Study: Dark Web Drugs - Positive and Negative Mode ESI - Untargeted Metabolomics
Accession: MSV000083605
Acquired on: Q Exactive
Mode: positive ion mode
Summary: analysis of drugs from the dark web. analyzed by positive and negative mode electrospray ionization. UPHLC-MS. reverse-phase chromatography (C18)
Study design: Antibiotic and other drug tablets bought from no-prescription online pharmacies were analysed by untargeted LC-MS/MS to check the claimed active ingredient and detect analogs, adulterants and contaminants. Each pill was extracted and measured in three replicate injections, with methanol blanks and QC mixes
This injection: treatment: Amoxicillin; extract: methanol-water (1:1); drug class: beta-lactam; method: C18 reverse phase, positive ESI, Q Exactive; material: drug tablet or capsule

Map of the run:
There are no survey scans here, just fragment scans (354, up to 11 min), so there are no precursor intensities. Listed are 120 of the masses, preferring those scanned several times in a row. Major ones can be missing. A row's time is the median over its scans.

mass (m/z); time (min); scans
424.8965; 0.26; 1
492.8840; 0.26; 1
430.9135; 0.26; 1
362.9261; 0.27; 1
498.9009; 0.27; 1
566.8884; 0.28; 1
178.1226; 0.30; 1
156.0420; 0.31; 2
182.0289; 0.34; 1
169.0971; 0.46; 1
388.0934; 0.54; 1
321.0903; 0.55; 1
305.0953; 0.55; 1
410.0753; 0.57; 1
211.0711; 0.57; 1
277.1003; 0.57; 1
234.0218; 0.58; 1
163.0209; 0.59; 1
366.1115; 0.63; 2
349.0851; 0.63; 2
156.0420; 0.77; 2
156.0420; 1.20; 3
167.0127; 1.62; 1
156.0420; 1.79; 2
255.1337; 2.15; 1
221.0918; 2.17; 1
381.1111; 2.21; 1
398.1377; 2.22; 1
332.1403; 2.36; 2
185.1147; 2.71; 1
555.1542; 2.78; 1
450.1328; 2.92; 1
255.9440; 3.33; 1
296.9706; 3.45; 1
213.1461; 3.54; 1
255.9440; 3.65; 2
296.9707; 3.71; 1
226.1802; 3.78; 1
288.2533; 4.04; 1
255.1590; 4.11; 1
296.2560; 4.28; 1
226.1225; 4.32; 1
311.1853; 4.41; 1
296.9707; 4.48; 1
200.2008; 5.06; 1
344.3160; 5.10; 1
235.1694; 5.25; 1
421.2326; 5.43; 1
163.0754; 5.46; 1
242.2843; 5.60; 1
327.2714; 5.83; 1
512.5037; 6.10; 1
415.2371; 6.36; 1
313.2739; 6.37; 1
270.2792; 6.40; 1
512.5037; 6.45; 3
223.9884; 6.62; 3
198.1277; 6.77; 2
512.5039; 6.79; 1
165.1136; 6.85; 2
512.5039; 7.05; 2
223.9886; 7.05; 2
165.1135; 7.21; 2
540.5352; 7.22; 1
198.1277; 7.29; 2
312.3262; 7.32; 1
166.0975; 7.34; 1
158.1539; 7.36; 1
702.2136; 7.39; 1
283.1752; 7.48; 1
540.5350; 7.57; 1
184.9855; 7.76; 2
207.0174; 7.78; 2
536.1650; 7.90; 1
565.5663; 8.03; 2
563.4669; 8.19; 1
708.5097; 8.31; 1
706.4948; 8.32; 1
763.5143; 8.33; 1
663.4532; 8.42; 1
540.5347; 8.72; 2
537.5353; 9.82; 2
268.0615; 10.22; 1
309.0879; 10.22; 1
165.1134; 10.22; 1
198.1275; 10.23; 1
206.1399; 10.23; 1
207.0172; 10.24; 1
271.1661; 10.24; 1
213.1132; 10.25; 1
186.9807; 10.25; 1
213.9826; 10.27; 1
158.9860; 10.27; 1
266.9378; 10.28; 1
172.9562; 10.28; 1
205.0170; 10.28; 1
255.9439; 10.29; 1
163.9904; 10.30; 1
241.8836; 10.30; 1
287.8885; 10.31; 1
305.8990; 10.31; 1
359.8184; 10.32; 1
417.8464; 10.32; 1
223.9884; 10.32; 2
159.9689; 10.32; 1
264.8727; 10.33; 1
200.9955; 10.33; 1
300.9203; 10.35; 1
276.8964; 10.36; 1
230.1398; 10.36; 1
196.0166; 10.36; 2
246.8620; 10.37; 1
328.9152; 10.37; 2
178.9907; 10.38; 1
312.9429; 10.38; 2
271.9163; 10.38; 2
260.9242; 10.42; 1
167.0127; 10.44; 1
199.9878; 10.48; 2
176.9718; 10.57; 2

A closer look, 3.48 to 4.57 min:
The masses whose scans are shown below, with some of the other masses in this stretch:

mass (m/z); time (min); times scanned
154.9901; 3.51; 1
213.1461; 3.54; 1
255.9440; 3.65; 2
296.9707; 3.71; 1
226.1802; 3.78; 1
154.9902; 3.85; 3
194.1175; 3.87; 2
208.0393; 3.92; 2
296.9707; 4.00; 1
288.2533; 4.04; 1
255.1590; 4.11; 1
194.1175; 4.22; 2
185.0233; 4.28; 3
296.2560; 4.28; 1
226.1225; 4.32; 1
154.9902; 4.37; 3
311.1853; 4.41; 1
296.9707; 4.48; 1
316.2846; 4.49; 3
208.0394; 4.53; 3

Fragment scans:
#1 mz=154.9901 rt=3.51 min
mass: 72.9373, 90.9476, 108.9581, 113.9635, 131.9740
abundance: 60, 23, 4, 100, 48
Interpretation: Likely inorganic or metal-containing ion.

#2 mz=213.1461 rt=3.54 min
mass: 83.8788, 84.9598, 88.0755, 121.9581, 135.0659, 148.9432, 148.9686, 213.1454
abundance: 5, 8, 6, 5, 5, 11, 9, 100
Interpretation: Likely inorganic or metal-containing ion. A better scan would help confirm this.

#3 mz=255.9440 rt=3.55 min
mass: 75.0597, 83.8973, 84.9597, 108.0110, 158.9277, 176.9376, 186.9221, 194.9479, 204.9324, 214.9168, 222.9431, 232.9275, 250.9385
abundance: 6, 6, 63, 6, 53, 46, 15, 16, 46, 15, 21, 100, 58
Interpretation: Likely inorganic or metal-containing ion.

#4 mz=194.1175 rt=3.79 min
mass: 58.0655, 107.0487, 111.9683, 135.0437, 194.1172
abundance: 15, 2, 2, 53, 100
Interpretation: [M]+ of C11H16NO2; best candidate, uncertain: (4-carboxyphenyl)methyl-trimethylazanium, C[N+](C)(C)Cc1ccc(C(=O)O)cc1.
Structure candidates for C11H16NO2 [M]+, most likely first:
- (4-carboxyphenyl)methyl-trimethylazanium, C[N+](C)(C)Cc1ccc(C(=O)O)cc1, p=58%
- (3-carboxyphenyl)methyl-trimethylazanium, C[N+](C)(C)Cc1cccc(C(=O)O)c1, p=6%
- not listed, p=36%
Fragment ions:
- 58.0655 C3H8N+
- 135.0437 C8H7O2+ (C3H9N lost)
- 194.1172 precursor

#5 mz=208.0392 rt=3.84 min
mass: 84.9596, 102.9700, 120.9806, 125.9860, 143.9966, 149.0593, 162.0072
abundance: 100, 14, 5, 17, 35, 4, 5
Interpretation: Probably not a sample metabolite as such: calcium adduct ion, CaC7H10N3O2+.

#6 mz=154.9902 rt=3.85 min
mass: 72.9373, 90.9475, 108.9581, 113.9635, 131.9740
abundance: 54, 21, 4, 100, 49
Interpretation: Likely inorganic or metal-containing ion.

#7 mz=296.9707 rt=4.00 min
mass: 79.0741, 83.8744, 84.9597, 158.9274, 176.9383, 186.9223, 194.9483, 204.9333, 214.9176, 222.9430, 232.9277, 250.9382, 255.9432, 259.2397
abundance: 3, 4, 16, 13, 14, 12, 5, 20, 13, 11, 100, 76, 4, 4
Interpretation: Likely inorganic or metal-containing ion.

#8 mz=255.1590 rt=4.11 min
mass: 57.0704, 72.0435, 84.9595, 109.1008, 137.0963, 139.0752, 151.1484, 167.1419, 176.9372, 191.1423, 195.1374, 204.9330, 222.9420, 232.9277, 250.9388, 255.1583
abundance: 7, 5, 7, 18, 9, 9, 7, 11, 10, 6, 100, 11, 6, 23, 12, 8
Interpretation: Likely formula C14H22O4 ([M+H]+, ion C14H23O4+).
Fragment ions:
- 57.0704 C4H9+
- 109.1008 C8H13+
- 137.0963 C9H13O+
- 139.0752 C8H11O2+
- 151.1484 C11H19+
- 191.1423 C13H19O+ (CH2O2 + H2O lost)
- 195.1374 C12H19O2+ (C2H4O2 lost)
- 255.1583 precursor

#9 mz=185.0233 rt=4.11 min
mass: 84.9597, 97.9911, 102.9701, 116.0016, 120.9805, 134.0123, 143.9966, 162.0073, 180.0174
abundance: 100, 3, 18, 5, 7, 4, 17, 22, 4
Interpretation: Probably not a sample metabolite as such: calcium adduct ion, CaC5H9N2O3+.

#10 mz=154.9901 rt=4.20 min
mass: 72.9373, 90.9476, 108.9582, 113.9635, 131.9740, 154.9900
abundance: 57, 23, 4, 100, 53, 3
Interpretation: Likely inorganic or metal-containing ion.

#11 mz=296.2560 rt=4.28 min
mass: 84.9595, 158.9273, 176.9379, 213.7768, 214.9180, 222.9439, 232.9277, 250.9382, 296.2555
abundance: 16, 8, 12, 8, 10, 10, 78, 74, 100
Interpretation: Likely inorganic or metal-containing ion.

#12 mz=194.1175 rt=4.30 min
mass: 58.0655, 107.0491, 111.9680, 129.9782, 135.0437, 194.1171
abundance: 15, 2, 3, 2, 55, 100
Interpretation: [M]+ of C11H16NO2; best candidate, uncertain: (4-carboxyphenyl)methyl-trimethylazanium, C[N+](C)(C)Cc1ccc(C(=O)O)cc1.
Structure candidates for C11H16NO2 [M]+, most likely first:
- (4-carboxyphenyl)methyl-trimethylazanium, C[N+](C)(C)Cc1ccc(C(=O)O)cc1, p=58%
- (3-carboxyphenyl)methyl-trimethylazanium, C[N+](C)(C)Cc1cccc(C(=O)O)c1, p=6%
- not listed, p=36%
Fragment ions:
- 58.0655 C3H8N+
- 107.0491 C7H7O+ (C4H9NO lost)
- 135.0437 C8H7O2+ (C3H9N lost)
- 194.1171 precursor

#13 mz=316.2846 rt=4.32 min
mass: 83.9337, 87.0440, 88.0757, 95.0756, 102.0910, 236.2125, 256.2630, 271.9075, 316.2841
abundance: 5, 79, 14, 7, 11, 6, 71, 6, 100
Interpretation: Likely formula C18H37NO3 ([M+H]+, ion C18H38NO3+).
Structure candidates for C18H37NO3 [M+H]+, most likely first:
- 2-[dodecyl(2-hydroxyethyl)amino]ethyl acetate, CCCCCCCCCCCCN(CCO)CCOC(C)=O, p=51%
- not listed, p=49%
Fragment ions:
- 87.0440 C4H7O2+
- 88.0757 C4H10NO+
- 102.0910 C5H12NO+
- 256.2630 C16H34NO+ (C2H4O2 lost)
- 316.2841 precursor

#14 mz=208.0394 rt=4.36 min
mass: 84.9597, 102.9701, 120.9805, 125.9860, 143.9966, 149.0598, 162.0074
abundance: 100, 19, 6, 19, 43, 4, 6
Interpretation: Probably not a sample metabolite as such: calcium adduct ion, CaC7H10N3O2+.

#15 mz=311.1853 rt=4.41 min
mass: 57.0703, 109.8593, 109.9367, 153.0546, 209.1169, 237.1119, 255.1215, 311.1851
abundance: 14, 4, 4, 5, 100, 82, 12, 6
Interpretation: Likely formula C17H26O5 ([M+H]+, ion C17H27O5+).
Fragment ions:
- 57.0703 C4H9+
- 153.0546 C8H9O3+
- 209.1169 C12H17O3+
- 237.1119 C13H17O4+ (C4H10O lost)
- 255.1215 C13H19O5+ (C4H8 lost)
- 311.1851 precursor

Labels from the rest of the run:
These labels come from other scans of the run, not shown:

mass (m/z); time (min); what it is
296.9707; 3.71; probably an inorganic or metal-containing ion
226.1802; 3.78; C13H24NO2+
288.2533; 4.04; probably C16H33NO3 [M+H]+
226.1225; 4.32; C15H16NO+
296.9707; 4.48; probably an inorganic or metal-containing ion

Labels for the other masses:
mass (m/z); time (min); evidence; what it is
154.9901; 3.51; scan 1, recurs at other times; probably an inorganic or metal-containing ion (perhaps background, or a peak's tail)
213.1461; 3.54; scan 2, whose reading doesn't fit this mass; not assigned
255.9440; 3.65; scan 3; probably an inorganic or metal-containing ion
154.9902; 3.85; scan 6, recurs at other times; probably an inorganic or metal-containing ion (perhaps background, or a peak's tail)
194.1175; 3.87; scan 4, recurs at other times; tentatively (4-carboxyphenyl)methyl-trimethylazanium, C11H16NO2 [M]+, usually a lab contaminant (perhaps background, or a peak's tail)
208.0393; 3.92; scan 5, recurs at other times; probably a calcium adduct ion (perhaps background, or a peak's tail)
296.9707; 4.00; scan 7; probably an inorganic or metal-containing ion
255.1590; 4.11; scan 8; probably C14H22O4 [M+H]+
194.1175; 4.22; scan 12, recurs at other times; tentatively (4-carboxyphenyl)methyl-trimethylazanium, C11H16NO2 [M]+, usually a lab contaminant (perhaps background, or a peak's tail)
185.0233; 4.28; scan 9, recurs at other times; probably a calcium adduct ion (perhaps background, or a peak's tail)
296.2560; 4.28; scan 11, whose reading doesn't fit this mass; not assigned
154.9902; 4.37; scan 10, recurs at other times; probably an inorganic or metal-containing ion (perhaps background, or a peak's tail)
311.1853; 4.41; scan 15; probably C17H26O5 [M+H]+
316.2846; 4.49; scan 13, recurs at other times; probably C18H37NO3 [M+H]+ (perhaps background, or a peak's tail)
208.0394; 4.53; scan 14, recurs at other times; probably a calcium adduct ion (perhaps background, or a peak's tail)